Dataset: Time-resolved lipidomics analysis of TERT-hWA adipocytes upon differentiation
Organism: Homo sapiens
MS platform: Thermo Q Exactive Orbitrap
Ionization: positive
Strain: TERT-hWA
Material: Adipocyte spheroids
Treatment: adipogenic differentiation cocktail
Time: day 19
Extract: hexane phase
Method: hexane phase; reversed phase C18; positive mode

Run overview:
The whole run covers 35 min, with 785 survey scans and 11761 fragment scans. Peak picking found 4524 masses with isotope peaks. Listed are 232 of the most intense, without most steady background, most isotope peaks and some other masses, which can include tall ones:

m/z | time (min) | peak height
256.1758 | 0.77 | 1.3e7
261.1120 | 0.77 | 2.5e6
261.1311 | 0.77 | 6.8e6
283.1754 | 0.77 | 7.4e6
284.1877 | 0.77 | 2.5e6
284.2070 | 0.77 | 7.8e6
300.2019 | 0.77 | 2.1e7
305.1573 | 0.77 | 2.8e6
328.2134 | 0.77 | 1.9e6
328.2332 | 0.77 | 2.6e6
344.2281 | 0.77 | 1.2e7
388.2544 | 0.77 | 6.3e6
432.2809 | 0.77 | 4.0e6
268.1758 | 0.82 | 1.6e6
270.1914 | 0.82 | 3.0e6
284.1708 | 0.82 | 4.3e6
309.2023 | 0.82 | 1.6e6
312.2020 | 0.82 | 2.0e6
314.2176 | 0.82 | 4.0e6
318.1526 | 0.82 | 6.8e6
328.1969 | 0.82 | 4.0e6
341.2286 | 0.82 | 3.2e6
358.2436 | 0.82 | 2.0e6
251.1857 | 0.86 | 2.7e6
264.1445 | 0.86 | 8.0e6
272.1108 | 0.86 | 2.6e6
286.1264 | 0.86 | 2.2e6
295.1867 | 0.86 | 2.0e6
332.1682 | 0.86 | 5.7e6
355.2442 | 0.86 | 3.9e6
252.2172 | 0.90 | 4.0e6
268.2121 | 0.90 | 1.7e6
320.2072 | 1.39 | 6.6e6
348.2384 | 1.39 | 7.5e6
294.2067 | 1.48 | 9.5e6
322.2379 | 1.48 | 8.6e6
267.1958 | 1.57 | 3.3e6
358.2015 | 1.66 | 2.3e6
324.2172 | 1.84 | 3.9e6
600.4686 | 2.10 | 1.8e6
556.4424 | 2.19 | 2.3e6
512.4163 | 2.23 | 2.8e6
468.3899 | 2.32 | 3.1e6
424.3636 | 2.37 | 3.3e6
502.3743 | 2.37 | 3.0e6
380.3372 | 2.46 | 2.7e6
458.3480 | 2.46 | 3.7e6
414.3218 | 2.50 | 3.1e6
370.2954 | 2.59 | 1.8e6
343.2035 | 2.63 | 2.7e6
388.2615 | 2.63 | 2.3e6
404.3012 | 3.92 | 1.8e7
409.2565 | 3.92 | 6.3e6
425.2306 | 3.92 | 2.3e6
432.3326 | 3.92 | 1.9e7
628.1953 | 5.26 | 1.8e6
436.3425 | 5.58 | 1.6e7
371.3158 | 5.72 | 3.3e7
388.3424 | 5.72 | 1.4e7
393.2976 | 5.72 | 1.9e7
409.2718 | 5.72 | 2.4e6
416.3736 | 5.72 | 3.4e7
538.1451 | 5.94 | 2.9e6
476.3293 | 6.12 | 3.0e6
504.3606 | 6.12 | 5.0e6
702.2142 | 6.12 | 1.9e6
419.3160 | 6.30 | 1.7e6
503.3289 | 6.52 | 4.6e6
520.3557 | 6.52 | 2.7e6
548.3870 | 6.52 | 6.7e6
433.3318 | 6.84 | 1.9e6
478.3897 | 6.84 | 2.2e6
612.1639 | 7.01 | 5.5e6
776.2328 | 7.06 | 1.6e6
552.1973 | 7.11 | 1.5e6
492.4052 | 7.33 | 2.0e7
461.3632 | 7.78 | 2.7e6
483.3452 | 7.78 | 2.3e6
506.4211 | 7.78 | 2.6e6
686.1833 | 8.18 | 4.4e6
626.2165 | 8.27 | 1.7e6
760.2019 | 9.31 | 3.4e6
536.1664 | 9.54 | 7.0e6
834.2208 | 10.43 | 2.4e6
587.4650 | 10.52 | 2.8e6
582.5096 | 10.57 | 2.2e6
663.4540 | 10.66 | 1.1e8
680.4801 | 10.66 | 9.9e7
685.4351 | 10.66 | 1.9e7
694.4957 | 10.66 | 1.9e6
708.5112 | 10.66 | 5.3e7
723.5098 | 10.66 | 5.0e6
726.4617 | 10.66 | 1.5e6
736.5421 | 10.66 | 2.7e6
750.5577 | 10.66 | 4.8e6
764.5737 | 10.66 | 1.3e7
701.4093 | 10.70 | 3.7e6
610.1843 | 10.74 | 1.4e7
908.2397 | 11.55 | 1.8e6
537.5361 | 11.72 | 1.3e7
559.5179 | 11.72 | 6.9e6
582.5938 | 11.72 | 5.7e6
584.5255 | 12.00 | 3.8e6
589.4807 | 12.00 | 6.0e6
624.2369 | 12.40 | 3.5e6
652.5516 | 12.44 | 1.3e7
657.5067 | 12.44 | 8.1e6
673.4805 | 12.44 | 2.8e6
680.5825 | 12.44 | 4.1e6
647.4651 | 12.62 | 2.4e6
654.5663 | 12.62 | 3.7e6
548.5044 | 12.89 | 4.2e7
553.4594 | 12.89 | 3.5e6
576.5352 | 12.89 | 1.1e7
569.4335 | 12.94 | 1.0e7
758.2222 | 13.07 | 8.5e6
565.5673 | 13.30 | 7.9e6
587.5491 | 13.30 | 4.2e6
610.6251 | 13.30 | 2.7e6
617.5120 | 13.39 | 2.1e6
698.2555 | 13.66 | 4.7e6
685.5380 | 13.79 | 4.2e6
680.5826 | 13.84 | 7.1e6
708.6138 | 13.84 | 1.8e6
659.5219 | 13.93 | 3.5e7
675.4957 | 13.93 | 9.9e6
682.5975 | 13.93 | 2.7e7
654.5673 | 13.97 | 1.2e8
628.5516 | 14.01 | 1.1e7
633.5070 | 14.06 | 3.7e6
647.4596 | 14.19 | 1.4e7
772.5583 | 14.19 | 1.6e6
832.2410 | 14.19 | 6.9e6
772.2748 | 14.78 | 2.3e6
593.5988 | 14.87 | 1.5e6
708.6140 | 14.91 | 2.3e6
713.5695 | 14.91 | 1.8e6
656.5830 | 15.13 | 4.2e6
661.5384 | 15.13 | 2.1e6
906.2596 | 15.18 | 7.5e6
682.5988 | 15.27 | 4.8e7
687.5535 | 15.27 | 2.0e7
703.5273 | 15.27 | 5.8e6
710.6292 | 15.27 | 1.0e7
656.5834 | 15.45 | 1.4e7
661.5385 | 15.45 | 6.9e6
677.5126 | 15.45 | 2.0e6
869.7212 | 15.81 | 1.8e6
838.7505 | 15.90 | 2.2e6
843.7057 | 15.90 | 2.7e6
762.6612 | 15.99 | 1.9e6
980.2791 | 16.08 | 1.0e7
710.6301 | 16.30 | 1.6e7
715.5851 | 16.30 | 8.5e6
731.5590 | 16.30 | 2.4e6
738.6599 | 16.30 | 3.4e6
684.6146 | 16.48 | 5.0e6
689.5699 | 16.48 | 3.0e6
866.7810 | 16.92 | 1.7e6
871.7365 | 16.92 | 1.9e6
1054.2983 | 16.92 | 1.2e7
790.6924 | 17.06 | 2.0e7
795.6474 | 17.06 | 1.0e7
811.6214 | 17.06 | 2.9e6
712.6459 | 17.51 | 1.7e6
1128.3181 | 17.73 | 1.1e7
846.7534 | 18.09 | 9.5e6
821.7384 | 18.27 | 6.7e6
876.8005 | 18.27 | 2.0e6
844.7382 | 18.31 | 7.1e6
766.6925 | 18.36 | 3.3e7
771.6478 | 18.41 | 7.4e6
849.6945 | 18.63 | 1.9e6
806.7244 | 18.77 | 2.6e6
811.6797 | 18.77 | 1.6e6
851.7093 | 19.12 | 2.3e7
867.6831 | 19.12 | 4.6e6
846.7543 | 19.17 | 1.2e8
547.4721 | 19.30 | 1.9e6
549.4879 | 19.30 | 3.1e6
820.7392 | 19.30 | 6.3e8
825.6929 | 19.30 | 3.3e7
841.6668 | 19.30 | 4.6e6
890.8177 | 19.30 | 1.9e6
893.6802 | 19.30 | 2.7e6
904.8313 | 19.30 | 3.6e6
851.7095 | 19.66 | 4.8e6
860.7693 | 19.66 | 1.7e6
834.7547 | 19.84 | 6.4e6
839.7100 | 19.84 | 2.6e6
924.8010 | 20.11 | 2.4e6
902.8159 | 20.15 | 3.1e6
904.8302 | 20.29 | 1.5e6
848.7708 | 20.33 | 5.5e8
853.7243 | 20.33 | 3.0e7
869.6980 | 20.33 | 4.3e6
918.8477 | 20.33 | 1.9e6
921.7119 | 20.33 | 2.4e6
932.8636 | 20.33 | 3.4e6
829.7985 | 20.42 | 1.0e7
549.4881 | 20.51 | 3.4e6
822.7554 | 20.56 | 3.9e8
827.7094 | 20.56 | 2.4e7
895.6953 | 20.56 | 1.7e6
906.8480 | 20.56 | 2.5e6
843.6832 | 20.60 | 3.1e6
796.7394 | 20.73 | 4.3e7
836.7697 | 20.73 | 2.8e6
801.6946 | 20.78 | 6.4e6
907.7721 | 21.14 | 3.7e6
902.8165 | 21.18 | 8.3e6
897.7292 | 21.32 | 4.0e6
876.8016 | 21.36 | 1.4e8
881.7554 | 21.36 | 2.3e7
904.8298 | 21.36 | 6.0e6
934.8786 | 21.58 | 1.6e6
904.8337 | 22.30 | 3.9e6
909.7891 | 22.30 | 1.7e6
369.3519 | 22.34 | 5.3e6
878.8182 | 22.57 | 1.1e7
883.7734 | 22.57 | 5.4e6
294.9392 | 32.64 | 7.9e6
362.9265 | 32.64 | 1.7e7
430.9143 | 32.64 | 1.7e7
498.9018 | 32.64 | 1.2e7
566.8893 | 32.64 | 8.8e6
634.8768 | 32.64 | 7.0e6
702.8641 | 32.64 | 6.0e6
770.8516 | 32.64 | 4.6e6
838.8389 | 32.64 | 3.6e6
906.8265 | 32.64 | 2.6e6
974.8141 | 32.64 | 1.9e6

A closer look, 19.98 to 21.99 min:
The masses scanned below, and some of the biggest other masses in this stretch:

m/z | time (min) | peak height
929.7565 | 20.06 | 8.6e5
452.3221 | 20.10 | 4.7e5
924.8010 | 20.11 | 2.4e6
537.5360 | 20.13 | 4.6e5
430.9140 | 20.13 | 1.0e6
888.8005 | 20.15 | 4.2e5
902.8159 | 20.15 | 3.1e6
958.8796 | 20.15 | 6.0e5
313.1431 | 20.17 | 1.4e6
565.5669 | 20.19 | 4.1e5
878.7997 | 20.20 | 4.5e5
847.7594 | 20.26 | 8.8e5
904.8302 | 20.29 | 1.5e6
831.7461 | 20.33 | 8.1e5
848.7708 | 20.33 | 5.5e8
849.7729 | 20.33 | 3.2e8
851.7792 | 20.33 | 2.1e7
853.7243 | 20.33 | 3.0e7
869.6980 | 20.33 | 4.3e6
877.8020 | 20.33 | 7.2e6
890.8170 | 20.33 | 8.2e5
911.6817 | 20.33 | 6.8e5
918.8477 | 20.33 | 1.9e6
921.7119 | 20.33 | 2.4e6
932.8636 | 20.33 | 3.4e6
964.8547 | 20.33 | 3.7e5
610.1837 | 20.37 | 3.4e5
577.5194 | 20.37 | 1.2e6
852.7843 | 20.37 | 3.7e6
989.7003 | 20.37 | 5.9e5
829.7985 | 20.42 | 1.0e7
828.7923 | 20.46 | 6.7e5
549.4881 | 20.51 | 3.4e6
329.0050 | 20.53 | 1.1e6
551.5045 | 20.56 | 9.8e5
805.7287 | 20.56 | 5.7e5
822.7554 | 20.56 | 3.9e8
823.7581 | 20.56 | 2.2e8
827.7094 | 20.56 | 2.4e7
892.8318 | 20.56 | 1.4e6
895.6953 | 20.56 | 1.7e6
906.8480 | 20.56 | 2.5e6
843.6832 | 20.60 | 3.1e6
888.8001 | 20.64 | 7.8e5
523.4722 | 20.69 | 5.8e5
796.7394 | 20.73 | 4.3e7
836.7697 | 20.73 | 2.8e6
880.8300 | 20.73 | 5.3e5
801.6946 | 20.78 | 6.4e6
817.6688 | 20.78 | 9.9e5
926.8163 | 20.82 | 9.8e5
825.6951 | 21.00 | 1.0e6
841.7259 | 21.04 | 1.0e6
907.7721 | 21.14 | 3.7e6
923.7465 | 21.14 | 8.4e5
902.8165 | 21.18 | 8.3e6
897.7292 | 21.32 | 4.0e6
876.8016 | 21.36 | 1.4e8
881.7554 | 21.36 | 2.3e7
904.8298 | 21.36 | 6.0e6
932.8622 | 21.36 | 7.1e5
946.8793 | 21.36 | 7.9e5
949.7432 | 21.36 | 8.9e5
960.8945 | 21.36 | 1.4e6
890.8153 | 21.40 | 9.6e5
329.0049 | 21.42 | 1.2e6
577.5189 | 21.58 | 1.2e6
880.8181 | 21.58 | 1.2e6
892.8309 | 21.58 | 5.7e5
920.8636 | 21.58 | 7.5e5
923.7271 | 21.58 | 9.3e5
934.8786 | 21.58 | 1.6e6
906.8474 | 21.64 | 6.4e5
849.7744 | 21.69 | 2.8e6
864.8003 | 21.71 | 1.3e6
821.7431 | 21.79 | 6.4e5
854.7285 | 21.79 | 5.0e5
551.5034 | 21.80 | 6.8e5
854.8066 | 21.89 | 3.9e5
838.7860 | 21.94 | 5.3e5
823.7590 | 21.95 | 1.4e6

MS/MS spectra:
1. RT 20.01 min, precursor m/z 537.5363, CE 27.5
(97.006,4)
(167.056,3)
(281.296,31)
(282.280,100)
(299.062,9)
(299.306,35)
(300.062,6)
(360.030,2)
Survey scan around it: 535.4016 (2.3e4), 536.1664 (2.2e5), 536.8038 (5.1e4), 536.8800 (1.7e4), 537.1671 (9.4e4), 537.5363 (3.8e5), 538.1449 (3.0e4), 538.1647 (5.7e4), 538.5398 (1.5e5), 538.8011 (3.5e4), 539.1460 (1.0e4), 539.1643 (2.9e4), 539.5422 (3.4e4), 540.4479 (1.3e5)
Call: Likely N-[2-(hexadecanoylamino)ethyl]hexadecanamide, CCCCCCCCCCCCCCCC(=O)NCCNC(=O)CCCCCCCCCCCCCCC or a close isomer (C34H68N2O2, [M+H]+).
Peak formulas, by exact mass: 281.296 = C18H37N2+; 282.280 = C18H36NO+; 299.306 = C18H39N2O+

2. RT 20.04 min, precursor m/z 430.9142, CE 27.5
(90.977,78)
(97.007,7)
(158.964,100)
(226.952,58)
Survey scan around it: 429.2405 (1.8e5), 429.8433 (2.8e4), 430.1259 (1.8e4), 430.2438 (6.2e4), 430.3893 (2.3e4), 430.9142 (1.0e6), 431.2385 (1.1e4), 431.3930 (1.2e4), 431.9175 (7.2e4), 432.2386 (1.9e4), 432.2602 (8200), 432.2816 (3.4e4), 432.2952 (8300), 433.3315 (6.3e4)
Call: Reads as salt cluster ion.

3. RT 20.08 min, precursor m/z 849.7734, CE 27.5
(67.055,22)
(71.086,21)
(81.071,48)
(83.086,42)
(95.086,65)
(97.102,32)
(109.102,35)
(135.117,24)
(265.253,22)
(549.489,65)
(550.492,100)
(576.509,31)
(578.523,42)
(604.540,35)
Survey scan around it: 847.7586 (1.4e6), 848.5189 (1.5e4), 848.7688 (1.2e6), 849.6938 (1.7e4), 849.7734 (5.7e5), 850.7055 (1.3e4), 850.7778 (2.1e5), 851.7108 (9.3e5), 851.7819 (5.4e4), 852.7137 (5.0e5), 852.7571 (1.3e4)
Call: The ion is C53H102NO6+. Class: Glycerolipids. What was isolated is the M+1 isotope of that ion.

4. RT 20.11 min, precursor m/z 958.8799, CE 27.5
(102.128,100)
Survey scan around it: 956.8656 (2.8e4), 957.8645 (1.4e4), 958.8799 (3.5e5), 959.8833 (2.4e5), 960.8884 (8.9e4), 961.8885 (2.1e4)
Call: Ion formula probably C61H116NO6+.

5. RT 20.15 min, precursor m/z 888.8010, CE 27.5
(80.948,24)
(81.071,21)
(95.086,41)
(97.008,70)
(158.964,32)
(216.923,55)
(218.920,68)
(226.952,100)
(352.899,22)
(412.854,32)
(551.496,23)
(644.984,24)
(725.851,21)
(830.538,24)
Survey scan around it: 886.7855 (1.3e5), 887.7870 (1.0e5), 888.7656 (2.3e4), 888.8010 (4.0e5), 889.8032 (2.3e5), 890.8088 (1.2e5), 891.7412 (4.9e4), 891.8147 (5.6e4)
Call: Ion formula probably C56H106NO6+. Much of the strong signal is not assigned to this ion.

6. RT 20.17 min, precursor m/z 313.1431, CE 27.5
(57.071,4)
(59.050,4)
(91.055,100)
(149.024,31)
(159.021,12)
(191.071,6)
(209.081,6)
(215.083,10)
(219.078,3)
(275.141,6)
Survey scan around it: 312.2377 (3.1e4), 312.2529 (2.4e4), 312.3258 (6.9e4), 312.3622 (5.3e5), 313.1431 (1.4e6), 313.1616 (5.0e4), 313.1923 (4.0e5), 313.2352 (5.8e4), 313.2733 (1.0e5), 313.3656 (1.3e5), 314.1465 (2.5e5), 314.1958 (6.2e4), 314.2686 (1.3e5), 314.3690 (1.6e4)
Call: Likely Benzyl butyl phthalate, CCCCOC(=O)c1ccccc1C(=O)OCc1ccccc1 or a close isomer (C19H20O4, [M+H]+).
Peak formulas, by exact mass: 57.071 = C4H9+; 91.055 = C7H7+; 149.024 = C8H5O3+; 191.071 = C11H11O3+; 209.081 = C11H13O4+

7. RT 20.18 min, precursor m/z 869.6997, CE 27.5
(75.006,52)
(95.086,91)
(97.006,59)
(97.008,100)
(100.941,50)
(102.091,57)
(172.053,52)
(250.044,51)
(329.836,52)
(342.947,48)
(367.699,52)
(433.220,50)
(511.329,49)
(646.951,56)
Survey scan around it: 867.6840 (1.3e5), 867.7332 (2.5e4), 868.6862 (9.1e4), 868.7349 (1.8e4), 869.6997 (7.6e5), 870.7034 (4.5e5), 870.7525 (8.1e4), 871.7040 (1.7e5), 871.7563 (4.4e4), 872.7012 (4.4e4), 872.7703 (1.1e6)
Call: The ion is C53H98KO6+. Another ion of the same compound would help confirm this. Much of the strong signal is not assigned to this ion.

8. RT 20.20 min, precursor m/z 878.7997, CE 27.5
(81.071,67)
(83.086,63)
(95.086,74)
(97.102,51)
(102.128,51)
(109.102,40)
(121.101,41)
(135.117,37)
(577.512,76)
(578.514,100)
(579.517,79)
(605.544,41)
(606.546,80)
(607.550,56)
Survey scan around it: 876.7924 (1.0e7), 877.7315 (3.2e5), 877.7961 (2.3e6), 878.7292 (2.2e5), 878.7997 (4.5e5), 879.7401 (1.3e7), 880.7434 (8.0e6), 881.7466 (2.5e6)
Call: Fragments with one fitting formula: 135.117 C10H15+, 121.101 C9H13+, 109.102 C8H13+, 102.128 C6H16N+, 97.102 C7H13+, 95.086 C7H11+, 83.086 C6H11+, 81.071 C6H9+. No confident formula. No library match.

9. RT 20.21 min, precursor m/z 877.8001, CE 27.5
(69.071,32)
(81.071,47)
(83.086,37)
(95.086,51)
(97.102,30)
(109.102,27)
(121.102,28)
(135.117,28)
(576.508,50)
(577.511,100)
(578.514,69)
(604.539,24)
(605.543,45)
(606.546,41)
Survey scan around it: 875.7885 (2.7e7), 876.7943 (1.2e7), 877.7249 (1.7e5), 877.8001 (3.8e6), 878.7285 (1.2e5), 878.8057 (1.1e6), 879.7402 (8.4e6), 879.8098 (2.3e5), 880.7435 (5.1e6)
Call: Ion formula probably C54H105N2O6+. Another ion of the same compound would help confirm this.
Peak formulas, by exact mass: 69.071 = C5H9+; 81.071 = C6H9+; 83.086 = C6H11+; 95.086 = C7H11+; 97.102 = C7H13+; 109.102 = C8H13+; 121.102 = C9H13+; 135.117 = C10H15+; 578.514 = C36H68NO4+; 605.543 = C38H71NO4+•; 606.546 = C38H72NO4+

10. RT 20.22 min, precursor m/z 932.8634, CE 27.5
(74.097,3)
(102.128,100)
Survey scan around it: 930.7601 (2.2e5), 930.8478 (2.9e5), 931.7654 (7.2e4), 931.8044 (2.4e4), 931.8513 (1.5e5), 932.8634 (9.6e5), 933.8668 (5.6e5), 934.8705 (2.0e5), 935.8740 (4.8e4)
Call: Ion formula probably C59H114NO6+. A better scan would help confirm this.

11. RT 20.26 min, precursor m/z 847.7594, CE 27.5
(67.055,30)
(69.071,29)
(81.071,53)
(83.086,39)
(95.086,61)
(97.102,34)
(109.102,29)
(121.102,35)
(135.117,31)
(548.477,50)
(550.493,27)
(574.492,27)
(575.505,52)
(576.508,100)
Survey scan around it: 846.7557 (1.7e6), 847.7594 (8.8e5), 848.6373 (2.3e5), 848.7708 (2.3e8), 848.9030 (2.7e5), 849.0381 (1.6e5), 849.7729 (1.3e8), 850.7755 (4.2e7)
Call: The ion is C53H100NO6+. What was isolated is the M+1 isotope of that ion.

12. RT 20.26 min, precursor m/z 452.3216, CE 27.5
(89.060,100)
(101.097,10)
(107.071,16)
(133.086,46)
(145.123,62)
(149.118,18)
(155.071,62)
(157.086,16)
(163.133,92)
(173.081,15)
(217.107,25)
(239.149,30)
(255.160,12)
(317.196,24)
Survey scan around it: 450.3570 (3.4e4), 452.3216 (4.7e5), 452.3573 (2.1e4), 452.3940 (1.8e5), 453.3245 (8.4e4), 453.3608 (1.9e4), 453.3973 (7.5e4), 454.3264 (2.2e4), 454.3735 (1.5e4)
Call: [M+NH4]+ of C22H42O8, probably Bis[2-(2-butoxyethoxy)ethyl] hexandioate, CCCCOCCOCCOC(=O)CCCCC(=O)OCCOCCOCCCC.
Peak formulas, by exact mass: 89.060 = C4H9O2+; 101.097 = C6H13O+ (*CCOCCCC); 107.071 = C4H11O3+; 133.086 = C6H13O3+; 145.123 = C8H17O2+ (*CCOCCOCCCC); 149.118 = C7H17O3+; 155.071 = C8H11O3+; 157.086 = C8H13O3+; 163.133 = C8H19O3+ (*OCCOCCOCCCC); 173.081 = C8H13O4+; 217.107 = C10H17O5+; 239.149 = C10H23O6+
Structure candidates for C22H42O8 [M+NH4]+, most likely first: Bis[2-(2-butoxyethoxy)ethyl] hexandioate, CCCCOCCOCCOC(=O)CCCCC(=O)OCCOCCOCCCC 0.72; something else 0.28

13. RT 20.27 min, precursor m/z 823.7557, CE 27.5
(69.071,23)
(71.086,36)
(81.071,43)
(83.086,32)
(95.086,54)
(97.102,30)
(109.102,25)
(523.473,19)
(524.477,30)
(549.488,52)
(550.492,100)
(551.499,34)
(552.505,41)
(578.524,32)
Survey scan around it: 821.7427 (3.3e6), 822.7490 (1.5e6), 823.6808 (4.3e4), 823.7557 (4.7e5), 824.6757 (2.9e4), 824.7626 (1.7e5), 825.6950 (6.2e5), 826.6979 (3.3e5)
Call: The ion is C51H100NO6+. What was isolated is the M+1 isotope of that ion.

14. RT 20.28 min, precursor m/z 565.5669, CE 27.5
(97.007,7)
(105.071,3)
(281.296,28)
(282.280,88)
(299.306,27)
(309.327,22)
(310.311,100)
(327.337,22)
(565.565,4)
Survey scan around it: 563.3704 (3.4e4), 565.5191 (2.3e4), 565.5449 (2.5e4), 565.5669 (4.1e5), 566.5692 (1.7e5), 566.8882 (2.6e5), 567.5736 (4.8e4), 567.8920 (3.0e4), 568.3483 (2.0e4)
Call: Likely N-[2-(hexadecanoylamino)ethyl]octadecanamide, CCCCCCCCCCCCCCCCCC(=O)NCCNC(=O)CCCCCCCCCCCCCCC or a close isomer (C36H72N2O2, [M+H]+).
Peak formulas, by exact mass: 281.296 = C18H37N2+; 282.280 = C18H36NO+; 299.306 = C18H39N2O+; 309.327 = C20H41N2+; 310.311 = C20H40NO+; 327.337 = C20H43N2O+; 565.565 = C36H73N2O2+ precursor

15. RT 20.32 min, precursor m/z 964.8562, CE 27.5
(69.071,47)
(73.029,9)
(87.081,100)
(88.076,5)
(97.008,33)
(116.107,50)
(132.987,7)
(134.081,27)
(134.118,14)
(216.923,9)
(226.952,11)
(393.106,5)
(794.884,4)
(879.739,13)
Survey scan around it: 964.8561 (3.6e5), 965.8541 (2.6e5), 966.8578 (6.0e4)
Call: Fragments with one fitting formula: 134.118 C6H16NO2+, 134.081 C5H12NO3+, 116.107 C6H14NO+, 87.081 C5H11O+, 73.029 C3H5O2+, 69.071 C5H9+. No confident formula. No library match.

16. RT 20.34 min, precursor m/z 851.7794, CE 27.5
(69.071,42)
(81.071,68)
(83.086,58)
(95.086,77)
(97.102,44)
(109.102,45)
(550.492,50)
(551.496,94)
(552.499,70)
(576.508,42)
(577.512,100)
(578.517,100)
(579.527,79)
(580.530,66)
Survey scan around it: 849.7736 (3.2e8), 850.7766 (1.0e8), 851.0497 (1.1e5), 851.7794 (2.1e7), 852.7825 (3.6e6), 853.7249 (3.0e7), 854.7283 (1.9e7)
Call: The ion is C52H103N2O6+. Another ion of the same compound would help confirm this.
Peak formulas, by exact mass: 69.071 = C5H9+; 81.071 = C6H9+; 83.086 = C6H11+; 95.086 = C7H11+; 97.102 = C7H13+; 109.102 = C8H13+; 578.517 = C36H68NO4+

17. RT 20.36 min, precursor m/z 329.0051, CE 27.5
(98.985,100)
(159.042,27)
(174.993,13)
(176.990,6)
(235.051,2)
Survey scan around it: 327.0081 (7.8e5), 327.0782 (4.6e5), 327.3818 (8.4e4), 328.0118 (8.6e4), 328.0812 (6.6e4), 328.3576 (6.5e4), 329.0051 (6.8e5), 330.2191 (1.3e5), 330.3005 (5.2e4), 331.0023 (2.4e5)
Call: Ion formula probably C9H19Cl3O4P+. What was isolated is the M+2 isotope of that ion.

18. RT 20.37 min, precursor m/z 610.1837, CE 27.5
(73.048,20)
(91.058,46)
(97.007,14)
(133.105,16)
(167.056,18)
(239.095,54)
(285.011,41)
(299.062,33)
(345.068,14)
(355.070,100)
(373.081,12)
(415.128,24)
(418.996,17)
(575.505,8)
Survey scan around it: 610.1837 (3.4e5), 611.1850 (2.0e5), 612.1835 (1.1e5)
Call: Reads as siloxane background ion.

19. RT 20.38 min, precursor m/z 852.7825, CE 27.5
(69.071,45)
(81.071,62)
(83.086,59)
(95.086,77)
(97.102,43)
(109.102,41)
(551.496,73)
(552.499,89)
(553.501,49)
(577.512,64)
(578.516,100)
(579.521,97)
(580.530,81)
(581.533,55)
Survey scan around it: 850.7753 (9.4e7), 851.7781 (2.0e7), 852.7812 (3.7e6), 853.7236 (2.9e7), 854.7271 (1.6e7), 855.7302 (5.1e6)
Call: Fragments with one fitting formula: 109.102 C8H13+, 97.102 C7H13+, 95.086 C7H11+, 83.086 C6H11+, 81.071 C6H9+, 69.071 C5H9+. No confident formula. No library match.

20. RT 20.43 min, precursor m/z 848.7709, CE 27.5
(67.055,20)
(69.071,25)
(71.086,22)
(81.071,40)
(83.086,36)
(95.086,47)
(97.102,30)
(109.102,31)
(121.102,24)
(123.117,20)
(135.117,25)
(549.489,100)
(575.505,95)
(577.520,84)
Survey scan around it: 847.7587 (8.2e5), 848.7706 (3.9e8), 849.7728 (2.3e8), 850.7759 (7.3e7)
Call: This mass peaks at the same time as that of scan 7, and the two masses fit one molecule, C53H98O6, as [M+K]+ there and [M+NH4]+ here. triacylglycerol; TG 50:2; C53H98O6; [M+NH4]+. Sum composition; the individual chains are not resolved.
Peak formulas, by exact mass: 67.055 = C5H7+; 69.071 = C5H9+; 71.086 = C5H11+; 81.071 = C6H9+; 83.086 = C6H11+; 95.086 = C7H11+; 97.102 = C7H13+; 109.102 = C8H13+; 121.102 = C9H13+; 123.117 = C9H15+; 135.117 = C10H15+; 549.489 = C35H65O4+; 575.505 = C37H67O4+; 577.520 = C37H69O4+

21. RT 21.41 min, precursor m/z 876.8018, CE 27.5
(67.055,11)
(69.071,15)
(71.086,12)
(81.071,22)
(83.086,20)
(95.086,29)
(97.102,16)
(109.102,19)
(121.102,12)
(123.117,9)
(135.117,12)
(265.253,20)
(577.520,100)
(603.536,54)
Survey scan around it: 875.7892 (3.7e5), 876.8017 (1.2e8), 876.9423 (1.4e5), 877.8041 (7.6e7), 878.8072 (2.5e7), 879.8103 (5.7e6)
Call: [M+NH4]+ of TG 52:2, C55H102O6 (rule-based lipid annotation).
Peak formulas, by exact mass: 67.055 = C5H7+; 69.071 = C5H9+; 71.086 = C5H11+; 81.071 = C6H9+; 83.086 = C6H11+; 95.086 = C7H11+; 97.102 = C7H13+; 109.102 = C8H13+; 121.102 = C9H13+; 123.117 = C9H15+; 135.117 = C10H15+; 265.253 = C18H33O+; 577.520 = C37H69O4+; 603.536 = C39H71O4+

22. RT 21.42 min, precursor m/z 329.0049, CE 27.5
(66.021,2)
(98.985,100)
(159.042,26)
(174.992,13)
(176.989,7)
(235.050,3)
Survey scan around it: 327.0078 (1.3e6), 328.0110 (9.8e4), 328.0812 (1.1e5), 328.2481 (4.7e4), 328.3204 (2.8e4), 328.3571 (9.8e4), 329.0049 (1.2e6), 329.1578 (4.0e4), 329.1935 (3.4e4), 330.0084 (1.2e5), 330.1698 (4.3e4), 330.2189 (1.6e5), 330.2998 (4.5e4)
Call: Ion formula probably C9H19Cl3O4P+. What was isolated is the M+2 isotope of that ion.

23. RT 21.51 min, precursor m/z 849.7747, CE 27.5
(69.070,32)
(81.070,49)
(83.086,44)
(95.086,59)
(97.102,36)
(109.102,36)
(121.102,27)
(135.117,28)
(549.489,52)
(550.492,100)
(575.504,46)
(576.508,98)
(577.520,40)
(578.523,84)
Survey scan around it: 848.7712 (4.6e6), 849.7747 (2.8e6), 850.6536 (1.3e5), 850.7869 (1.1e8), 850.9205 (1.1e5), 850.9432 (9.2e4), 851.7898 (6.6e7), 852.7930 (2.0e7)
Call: The ion is C53H102NO6+. What was isolated is the M+1 isotope of that ion.

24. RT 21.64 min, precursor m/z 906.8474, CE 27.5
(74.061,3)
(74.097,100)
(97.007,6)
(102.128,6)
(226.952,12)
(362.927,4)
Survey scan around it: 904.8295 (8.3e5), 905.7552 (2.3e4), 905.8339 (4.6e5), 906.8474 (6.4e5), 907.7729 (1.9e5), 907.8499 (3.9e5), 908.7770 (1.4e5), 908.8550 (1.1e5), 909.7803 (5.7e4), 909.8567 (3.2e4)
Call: Fragments with one fitting formula: 102.128 C6H16N+, 74.097 C4H12N+. No confident formula. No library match.

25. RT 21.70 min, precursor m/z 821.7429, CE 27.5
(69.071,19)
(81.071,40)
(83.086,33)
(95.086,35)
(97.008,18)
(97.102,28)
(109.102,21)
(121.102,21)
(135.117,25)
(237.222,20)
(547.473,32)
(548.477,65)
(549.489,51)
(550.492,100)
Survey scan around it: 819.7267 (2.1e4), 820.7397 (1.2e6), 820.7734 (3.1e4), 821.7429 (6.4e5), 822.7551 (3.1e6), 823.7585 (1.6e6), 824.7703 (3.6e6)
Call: The ion is C51H98NO6+. Class: Glycerolipids. What was isolated is the M+1 isotope of that ion.

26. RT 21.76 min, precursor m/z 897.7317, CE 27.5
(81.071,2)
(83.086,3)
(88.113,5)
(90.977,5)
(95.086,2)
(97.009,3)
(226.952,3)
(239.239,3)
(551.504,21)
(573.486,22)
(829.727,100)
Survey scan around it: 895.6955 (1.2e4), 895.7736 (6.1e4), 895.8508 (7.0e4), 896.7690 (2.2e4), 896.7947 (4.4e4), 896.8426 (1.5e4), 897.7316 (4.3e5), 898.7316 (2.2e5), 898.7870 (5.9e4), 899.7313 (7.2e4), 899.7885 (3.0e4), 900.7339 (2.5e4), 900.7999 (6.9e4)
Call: This mass peaks at the same time as that of scan 21, and together they fit one molecule, C55H102O6, as [M+NH4]+ there and [M+K]+ here. The ion is then C55H102KO6+.

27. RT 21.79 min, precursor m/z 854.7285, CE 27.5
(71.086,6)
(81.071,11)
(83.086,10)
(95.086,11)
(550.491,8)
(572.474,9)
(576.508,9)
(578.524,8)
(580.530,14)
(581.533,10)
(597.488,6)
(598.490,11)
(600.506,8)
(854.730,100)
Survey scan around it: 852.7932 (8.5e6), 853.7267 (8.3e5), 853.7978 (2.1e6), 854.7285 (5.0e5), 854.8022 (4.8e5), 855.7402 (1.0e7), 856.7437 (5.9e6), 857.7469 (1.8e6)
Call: The ion is C53H98NaO6+. What was isolated is the M+1 isotope of that ion.

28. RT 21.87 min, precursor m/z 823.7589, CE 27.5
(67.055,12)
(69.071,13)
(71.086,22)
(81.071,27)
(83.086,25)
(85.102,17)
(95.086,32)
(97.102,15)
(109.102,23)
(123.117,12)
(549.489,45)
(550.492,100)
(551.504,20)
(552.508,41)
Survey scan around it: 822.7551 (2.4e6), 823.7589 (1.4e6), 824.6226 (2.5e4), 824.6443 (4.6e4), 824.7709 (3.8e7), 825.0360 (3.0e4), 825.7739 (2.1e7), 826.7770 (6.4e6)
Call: The ion is C51H100NO6+. Class: Glycerolipids. What was isolated is the M+1 isotope of that ion.

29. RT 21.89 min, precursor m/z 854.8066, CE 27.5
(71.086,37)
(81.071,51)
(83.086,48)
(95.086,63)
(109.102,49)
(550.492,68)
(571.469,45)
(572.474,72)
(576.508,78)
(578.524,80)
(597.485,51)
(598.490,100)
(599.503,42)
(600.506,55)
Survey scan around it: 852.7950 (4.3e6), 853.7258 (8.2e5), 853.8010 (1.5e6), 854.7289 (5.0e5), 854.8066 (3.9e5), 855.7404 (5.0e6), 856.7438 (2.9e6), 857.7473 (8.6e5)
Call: Fragments with one fitting formula: 109.102 C8H13+, 95.086 C7H11+, 83.086 C6H11+, 81.071 C6H9+, 71.086 C5H11+. No confident formula. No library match. The spectrum may be mixed.

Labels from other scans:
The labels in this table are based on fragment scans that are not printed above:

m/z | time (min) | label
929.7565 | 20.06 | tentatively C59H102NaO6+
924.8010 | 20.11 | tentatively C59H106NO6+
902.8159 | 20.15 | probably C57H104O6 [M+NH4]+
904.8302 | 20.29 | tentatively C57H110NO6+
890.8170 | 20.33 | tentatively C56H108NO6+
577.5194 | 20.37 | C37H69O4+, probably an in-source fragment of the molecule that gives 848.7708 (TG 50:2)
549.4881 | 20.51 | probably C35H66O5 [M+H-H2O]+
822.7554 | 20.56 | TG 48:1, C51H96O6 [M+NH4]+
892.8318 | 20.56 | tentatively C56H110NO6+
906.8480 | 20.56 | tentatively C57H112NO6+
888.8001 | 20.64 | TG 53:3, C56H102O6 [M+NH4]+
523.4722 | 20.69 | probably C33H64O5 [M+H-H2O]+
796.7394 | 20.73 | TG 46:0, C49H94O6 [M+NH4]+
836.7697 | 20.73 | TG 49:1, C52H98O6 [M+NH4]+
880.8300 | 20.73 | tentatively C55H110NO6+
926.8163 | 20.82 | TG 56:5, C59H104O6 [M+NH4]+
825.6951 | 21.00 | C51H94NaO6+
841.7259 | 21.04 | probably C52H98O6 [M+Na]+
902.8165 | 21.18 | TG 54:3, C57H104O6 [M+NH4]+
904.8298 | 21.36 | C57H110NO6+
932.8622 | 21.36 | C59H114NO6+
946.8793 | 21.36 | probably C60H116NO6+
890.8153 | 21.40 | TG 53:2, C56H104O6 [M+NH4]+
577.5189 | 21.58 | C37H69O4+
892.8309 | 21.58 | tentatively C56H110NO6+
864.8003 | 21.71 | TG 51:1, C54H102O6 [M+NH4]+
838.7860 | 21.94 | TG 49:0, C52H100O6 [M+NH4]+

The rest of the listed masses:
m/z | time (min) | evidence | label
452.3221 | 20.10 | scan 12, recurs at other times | likely Bis[2-(2-butoxyethoxy)ethyl] hexandioate, C22H42O8 [M+NH4]+, usually a lab contaminant (perhaps background, or a peak's tail)
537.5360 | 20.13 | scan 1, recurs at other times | likely N-[2-(hexadecanoylamino)ethyl]hexadecanamide or an isomer, C34H68N2O2 [M+H]+, usually a lab contaminant (perhaps background, or a peak's tail)
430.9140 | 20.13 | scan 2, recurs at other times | probably a salt cluster ion (perhaps background, or a peak's tail)
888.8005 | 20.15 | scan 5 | tentatively C56H106NO6+ (the spectrum may be mixed)
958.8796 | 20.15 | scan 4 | tentatively C61H116NO6+
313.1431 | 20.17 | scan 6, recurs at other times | likely Benzyl butyl phthalate or an isomer, C19H20O4 [M+H]+, usually a lab contaminant (perhaps background, or a peak's tail)
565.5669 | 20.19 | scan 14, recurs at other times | likely N-[2-(hexadecanoylamino)ethyl]octadecanamide or an isomer, C36H72N2O2 [M+H]+, usually a lab contaminant (perhaps background, or a peak's tail)
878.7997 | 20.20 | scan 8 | unassigned
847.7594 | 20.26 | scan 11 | perhaps an isotope peak of C53H100NO6+
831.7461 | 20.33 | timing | probably [M+H]+ of the molecule that gives 848.7708 (TG 50:2)
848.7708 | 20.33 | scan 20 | TG 50:2, C53H98O6 [M+NH4]+
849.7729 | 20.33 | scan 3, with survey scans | probably an isotope peak of 848.7708
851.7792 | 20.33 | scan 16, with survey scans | probably an isotope peak of 848.7708, and not the ion that its scan alone suggests
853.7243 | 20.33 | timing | probably [M+Na]+ of the molecule that gives 848.7708 (TG 50:2)
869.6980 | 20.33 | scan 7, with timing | probably [M+K]+ of the molecule that gives 848.7708 (TG 50:2)
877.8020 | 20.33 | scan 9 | tentatively C54H105N2O6+
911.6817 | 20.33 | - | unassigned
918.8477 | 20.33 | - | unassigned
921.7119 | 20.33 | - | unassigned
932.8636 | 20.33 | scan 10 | tentatively C59H114NO6+
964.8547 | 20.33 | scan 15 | unassigned
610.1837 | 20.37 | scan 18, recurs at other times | probably a siloxane background ion (perhaps background, or a peak's tail)
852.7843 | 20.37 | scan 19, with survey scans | probably an isotope peak of 848.7708
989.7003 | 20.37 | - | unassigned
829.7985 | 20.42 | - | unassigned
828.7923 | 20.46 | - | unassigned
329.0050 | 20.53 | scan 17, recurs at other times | perhaps an isotope peak of C9H19Cl3O4P+ (perhaps background, or a peak's tail)
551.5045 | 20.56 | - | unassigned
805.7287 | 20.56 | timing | probably [M+H]+ of the molecule that gives 822.7554 (TG 48:1)
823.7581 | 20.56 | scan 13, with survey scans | probably an isotope peak of 822.7554
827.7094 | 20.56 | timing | probably [M+Na]+ of the molecule that gives 822.7554 (TG 48:1)
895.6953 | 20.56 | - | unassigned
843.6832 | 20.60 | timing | probably [M+K]+ of the molecule that gives 822.7554 (TG 48:1)
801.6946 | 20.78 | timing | probably [M+Na]+ of the molecule that gives 796.7394 (TG 46:0)
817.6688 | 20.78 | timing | probably [M+K]+ of the molecule that gives 796.7394 (TG 46:0)
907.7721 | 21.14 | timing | probably [M+Na]+ of the molecule that gives 902.8165 (TG 54:3)
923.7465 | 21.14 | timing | probably [M+K]+ of the molecule that gives 902.8165 (TG 54:3)
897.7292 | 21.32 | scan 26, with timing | probably [M+K]+ of the molecule that gives 876.8016 (TG 52:2)
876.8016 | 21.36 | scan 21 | TG 52:2, C55H102O6 [M+NH4]+
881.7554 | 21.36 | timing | probably [M+Na]+ of the molecule that gives 876.8016 (TG 52:2)
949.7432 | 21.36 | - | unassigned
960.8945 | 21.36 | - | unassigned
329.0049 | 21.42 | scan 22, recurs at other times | perhaps an isotope peak of C9H19Cl3O4P+ (perhaps background, or a peak's tail)
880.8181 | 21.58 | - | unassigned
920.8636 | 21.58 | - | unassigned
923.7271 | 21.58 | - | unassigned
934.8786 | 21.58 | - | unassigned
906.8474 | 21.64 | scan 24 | unassigned
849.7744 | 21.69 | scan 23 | perhaps an isotope peak of C53H102NO6+
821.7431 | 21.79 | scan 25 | perhaps an isotope peak of C51H98NO6+
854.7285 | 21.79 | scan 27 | perhaps an isotope peak of C53H98NaO6+
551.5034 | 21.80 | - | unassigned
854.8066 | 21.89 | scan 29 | unassigned
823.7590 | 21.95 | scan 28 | perhaps an isotope peak of C51H100NO6+

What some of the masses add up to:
- At 20.33 min, 5 masses probably come from one molecule, TG 50:2 (C53H98O6): 848.7708 [M+NH4]+, 831.7461 [M+H]+, 853.7243 [M+Na]+, 869.6980 [M+K]+ and 577.5194 fragment.
- At 20.56 min, 4 masses probably come from one molecule, TG 48:1 (C51H96O6): 822.7554 [M+NH4]+, 805.7287 [M+H]+, 827.7094 [M+Na]+ and 843.6832 [M+K]+.
- At 20.73 min, 3 masses probably come from one molecule, TG 46:0 (C49H94O6): 796.7394 [M+NH4]+, 801.6946 [M+Na]+ and 817.6688 [M+K]+.
- At 21.18 min, 3 masses probably come from one molecule, TG 54:3 (C57H104O6): 902.8165 [M+NH4]+, 907.7721 [M+Na]+ and 923.7465 [M+K]+.
- At 21.36 min, 3 masses probably come from one molecule, TG 52:2 (C55H102O6): 876.8016 [M+NH4]+, 881.7554 [M+Na]+ and 897.7292 [M+K]+.